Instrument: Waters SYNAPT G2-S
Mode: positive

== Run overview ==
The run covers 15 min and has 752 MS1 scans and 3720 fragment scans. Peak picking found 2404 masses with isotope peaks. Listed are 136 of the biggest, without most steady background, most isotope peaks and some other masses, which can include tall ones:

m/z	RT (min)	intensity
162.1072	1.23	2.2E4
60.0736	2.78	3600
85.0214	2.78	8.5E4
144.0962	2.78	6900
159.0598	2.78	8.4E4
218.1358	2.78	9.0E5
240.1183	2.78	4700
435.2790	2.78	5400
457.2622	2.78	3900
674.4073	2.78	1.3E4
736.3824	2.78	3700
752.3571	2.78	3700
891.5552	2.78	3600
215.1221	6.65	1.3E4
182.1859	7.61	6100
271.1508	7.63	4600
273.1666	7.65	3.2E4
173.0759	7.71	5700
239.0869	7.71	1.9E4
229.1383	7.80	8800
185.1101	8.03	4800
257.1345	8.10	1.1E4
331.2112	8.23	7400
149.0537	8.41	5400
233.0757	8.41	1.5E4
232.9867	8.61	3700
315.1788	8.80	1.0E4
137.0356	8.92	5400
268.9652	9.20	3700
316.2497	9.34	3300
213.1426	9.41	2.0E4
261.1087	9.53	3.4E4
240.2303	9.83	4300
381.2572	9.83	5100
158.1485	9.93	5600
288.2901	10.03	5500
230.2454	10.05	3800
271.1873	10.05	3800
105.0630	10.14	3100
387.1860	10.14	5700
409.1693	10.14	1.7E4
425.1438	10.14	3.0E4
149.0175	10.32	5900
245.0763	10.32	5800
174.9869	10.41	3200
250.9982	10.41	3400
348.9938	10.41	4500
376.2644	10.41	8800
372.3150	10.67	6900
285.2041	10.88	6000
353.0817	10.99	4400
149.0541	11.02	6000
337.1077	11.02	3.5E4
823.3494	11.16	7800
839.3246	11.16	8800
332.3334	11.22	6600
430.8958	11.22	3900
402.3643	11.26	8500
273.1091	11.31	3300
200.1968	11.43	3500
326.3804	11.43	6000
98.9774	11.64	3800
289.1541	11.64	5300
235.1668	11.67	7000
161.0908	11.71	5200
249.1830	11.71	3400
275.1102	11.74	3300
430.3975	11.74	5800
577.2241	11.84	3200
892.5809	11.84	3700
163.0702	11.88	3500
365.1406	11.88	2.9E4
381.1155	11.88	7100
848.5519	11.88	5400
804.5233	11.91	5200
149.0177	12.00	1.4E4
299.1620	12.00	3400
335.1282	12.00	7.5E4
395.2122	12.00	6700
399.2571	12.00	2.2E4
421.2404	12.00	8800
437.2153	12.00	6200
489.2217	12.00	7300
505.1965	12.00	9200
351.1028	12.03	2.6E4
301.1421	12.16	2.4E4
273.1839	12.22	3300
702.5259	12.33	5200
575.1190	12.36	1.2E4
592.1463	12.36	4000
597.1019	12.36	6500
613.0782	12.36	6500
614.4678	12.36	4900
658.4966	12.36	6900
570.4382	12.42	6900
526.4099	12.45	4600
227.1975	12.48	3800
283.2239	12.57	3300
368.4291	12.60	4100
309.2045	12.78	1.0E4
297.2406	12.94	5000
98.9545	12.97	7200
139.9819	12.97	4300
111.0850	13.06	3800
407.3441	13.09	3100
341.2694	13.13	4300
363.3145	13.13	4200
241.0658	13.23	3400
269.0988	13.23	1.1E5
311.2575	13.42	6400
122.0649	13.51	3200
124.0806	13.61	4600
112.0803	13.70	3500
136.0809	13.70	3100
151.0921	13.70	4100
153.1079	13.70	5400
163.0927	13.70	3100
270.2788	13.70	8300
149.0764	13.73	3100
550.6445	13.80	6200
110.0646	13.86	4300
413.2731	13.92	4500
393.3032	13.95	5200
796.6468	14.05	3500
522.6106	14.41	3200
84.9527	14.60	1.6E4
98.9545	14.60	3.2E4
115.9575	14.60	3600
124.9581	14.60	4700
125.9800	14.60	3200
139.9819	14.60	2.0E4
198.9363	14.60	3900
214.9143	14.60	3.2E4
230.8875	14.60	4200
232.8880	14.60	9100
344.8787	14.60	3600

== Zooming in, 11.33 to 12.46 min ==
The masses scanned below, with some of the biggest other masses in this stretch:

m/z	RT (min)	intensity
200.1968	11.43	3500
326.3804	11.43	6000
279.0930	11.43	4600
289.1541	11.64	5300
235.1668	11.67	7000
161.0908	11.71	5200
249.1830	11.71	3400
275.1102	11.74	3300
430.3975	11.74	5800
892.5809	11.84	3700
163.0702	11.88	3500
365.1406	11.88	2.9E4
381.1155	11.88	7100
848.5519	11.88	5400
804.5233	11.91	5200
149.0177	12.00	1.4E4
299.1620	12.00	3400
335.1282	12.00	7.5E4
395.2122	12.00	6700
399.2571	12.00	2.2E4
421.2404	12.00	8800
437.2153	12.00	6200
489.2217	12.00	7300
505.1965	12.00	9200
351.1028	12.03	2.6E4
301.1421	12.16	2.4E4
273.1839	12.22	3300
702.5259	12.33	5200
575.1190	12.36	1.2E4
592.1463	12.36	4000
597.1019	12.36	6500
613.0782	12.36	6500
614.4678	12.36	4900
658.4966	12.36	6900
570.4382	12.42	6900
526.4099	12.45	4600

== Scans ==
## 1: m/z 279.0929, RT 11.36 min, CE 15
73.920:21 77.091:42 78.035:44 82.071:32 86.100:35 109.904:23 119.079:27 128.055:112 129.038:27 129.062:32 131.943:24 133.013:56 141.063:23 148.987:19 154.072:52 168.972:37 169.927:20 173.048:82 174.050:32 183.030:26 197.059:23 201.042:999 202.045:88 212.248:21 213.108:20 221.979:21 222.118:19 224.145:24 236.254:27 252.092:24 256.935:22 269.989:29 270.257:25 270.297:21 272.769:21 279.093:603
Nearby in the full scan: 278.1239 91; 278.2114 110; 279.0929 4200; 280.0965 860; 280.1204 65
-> Ion formula C18H16OP+; adduct and structure open. This scan alone may not settle the call. Much of the strong signal is not assigned to this ion.

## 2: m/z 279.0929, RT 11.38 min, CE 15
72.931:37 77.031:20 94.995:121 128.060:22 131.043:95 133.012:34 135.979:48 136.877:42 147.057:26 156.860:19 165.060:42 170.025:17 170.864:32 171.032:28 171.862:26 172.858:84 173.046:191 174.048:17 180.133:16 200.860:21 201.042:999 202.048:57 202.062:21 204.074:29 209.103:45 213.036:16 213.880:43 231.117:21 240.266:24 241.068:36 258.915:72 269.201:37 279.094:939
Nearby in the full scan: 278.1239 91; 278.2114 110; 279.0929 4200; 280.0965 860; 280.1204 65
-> [M+H]+ of C18H15OP; best candidate, uncertain: Triphenylphosphine oxide, O=P(c1ccccc1)(c1ccccc1)c1ccccc1. Much of the strong signal is not assigned to this ion.

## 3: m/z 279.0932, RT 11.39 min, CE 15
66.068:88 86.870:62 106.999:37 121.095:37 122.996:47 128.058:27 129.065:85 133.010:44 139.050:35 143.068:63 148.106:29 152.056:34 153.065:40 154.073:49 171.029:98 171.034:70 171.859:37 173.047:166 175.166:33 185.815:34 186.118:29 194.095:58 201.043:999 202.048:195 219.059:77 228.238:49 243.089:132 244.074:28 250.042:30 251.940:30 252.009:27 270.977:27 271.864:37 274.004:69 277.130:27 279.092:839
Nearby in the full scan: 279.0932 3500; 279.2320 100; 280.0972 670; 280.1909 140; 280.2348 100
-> [M+H]+ of C18H15OP; best candidate, uncertain: Triphenylphosphine oxide, O=P(c1ccccc1)(c1ccccc1)c1ccccc1.
Candidates for C18H15OP [M+H]+, with the chance of each: Triphenylphosphine oxide, O=P(c1ccccc1)(c1ccccc1)c1ccccc1, p=0.62; none of these, p=0.38

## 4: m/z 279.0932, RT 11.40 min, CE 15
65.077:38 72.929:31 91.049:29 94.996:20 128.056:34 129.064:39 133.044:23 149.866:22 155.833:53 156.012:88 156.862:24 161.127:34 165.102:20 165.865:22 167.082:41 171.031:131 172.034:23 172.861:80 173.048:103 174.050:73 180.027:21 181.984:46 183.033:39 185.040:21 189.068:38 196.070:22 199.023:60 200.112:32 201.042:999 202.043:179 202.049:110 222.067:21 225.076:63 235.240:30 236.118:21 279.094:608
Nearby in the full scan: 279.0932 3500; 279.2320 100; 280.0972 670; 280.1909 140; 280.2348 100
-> Ion formula C18H16OP+; adduct and structure open. This scan alone may not settle the call. Much of the strong signal is not assigned to this ion.

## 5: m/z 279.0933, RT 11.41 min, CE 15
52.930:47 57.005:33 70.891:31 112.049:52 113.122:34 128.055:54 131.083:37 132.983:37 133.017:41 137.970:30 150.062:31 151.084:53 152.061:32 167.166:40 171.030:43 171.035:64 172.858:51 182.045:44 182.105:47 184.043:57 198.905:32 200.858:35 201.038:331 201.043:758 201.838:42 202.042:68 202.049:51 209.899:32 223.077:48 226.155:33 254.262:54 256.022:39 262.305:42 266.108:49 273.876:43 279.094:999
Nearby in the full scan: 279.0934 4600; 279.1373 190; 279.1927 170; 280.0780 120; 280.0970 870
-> Best ion formula, uncertain: C18H16OP+. Much of the strong signal is not assigned to this ion.

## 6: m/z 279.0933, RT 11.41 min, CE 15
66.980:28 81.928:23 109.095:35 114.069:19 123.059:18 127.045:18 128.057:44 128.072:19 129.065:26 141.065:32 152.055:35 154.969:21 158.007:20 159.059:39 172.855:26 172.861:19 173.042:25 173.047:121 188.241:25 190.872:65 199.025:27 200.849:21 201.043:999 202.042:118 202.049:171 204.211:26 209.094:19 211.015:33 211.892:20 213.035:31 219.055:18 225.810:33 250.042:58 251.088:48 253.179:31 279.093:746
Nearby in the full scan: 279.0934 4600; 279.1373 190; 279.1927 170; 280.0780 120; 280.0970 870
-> [M+H]+ of C18H15OP; best candidate, uncertain: Triphenylphosphine oxide, O=P(c1ccccc1)(c1ccccc1)c1ccccc1. Much of the strong signal is not assigned to this ion.

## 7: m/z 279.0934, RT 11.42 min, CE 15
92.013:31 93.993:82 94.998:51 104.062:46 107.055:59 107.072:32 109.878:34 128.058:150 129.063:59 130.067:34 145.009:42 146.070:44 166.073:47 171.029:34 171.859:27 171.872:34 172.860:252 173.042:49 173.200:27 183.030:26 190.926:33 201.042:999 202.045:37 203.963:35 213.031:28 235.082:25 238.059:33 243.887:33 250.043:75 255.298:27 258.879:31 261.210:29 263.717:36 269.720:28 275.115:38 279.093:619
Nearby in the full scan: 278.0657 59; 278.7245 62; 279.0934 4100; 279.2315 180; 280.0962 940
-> Best ion formula, uncertain: C18H16OP+. Much of the strong signal is not assigned to this ion.

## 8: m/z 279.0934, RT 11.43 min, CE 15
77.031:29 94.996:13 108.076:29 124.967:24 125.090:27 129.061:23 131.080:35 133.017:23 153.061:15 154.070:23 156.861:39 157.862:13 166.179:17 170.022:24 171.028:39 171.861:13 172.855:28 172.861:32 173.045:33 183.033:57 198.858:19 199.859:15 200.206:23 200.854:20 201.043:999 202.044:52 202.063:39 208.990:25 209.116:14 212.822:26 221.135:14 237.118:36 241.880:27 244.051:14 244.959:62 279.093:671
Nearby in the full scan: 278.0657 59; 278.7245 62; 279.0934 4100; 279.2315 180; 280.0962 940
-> [M+H]+ of C18H15OP; best candidate, uncertain: Triphenylphosphine oxide, O=P(c1ccccc1)(c1ccccc1)c1ccccc1. Much of the strong signal is not assigned to this ion.

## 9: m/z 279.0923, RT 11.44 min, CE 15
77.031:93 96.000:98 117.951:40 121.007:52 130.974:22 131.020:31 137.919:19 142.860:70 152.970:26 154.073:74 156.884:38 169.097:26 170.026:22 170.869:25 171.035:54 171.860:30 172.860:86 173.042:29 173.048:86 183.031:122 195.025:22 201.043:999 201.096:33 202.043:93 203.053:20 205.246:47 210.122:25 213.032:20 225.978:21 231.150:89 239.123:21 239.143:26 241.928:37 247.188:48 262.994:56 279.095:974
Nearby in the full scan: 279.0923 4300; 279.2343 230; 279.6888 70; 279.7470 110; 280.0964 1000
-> Losses from the precursor: C6H6 to 201.043. [M+H]+ of C18H15OP; best candidate, uncertain: Triphenylphosphine oxide, O=P(c1ccccc1)(c1ccccc1)c1ccccc1. Much of the strong signal is not assigned to this ion.

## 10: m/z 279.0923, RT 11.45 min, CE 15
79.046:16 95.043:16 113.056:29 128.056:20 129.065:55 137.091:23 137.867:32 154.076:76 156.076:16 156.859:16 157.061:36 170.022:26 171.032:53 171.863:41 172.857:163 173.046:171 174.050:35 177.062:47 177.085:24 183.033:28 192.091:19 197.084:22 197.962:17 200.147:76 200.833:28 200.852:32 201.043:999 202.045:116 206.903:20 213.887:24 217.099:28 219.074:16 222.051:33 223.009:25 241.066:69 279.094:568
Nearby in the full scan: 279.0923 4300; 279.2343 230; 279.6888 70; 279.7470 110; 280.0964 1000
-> Losses from the precursor: C6H6 to 201.043. Ion formula C18H16OP+; adduct and structure open. This scan alone may not settle the call. Much of the strong signal is not assigned to this ion.

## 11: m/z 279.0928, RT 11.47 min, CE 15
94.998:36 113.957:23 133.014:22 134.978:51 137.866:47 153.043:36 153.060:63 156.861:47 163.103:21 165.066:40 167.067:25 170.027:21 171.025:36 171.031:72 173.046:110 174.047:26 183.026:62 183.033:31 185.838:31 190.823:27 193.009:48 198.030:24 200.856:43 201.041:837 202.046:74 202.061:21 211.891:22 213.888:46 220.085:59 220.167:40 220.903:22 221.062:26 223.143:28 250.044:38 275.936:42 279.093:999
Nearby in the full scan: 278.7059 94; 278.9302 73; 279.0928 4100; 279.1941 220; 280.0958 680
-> Ion formula C18H16OP+; adduct and structure open.

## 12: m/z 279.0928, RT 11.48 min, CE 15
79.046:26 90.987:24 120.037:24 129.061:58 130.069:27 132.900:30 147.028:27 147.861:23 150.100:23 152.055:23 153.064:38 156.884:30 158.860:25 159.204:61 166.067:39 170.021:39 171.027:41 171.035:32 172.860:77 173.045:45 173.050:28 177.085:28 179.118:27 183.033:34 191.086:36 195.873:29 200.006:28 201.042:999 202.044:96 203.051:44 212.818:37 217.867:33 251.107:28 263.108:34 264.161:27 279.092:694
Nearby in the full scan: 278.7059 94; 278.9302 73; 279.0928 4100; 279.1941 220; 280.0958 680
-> Ion formula C18H16OP+; adduct and structure open. Much of the strong signal is not assigned to this ion.

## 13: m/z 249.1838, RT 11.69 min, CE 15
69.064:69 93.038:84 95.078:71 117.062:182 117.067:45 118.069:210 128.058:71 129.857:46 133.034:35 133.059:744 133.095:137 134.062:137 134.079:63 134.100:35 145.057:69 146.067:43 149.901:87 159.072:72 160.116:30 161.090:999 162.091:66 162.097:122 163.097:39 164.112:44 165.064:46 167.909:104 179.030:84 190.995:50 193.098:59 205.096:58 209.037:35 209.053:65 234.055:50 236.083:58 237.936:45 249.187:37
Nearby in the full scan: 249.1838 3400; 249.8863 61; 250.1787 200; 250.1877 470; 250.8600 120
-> Best ion formula, uncertain: C16H25O2+. This spectrum alone may not be enough to confirm it. Much of the strong signal is not assigned to this ion.

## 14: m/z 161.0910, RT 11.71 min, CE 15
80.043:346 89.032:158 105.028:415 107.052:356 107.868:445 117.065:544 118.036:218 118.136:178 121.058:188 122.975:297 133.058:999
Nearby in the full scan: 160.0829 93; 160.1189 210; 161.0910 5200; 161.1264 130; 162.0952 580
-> Losses from the precursor: C4H8 to 105.028. Best ion formula, uncertain: C6H13N2O3+. This scan alone may not settle the call. Much of the strong signal is not assigned to this ion.

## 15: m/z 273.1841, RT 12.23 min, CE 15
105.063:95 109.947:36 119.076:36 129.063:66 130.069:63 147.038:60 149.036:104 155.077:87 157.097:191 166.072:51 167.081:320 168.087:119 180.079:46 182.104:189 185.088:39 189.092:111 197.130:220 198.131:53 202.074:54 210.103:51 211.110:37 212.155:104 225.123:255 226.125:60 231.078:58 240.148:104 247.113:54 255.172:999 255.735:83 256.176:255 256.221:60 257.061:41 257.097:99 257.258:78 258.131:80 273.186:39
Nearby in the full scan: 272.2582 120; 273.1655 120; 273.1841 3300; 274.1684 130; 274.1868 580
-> Losses from the precursor: H2O to 255.172. Fragment formulas: 255.172 C18H23O+, 197.130 C15H17+. [M+H]+ of C18H24O2; best candidate, uncertain: Galaxolidone, CC1COC(=O)c2cc3c(cc21)C(C)(C)C(C)C3(C)C.
Candidates for C18H24O2 [M+H]+, with the chance of each: Galaxolidone, CC1COC(=O)c2cc3c(cc21)C(C)(C)C(C)C3(C)C, p=0.54; none of these, p=0.46

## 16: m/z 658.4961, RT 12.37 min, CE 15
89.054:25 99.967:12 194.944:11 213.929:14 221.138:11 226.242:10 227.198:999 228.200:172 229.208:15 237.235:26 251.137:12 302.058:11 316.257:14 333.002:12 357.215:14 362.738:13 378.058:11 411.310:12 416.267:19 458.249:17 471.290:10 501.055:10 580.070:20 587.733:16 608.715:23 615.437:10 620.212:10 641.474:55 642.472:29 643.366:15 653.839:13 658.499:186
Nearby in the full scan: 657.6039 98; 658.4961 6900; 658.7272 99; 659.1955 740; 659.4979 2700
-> Candidate ion formulas, none certain: C40H69NO4P+, score 0.09.

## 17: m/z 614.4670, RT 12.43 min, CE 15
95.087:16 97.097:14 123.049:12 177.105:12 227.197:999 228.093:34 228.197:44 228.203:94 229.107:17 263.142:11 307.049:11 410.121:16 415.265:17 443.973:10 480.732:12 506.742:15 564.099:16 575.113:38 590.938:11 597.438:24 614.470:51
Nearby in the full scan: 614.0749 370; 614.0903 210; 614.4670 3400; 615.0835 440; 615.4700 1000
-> Candidate ion formulas, none certain: C40H60N3O2+, score 0.46.

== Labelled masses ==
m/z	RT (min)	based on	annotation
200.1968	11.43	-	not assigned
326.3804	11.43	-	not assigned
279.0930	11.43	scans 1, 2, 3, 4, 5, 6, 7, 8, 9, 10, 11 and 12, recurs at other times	tentatively Triphenylphosphine oxide, C18H15OP [M+H]+ (the spectrum may be mixed), usually a lab contaminant (perhaps background, or a peak's tail)
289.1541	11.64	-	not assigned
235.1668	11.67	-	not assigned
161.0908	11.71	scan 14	tentatively C6H13N2O3+ (the spectrum may be mixed)
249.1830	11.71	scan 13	tentatively C16H25O2+ (the spectrum may be mixed)
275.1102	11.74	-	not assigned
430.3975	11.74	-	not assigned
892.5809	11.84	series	likely a PEG-type polymer or detergent, one of a series with steps of C2H4O
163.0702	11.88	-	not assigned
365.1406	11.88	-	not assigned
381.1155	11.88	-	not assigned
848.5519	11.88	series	likely a PEG-type polymer or detergent, one of a series with steps of C2H4O
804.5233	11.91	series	likely a PEG-type polymer or detergent, one of a series with steps of C2H4O
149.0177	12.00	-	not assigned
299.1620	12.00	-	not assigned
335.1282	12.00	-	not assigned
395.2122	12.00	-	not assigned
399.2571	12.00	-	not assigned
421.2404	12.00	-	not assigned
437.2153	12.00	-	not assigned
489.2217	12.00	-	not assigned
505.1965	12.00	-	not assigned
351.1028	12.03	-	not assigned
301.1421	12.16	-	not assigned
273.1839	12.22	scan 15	tentatively Galaxolidone, C18H24O2 [M+H]+, usually a lab contaminant
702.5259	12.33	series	likely a PEG-type polymer or detergent, one of a series with steps of C2H4O
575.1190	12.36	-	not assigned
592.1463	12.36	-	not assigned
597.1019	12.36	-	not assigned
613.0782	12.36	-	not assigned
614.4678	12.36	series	likely a PEG-type polymer or detergent, one of a series with steps of C2H4O
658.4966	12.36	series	likely a PEG-type polymer or detergent, one of a series with steps of C2H4O
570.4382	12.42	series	likely a PEG-type polymer or detergent, one of a series with steps of C2H4O
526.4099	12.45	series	likely a PEG-type polymer or detergent, one of a series with steps of C2H4O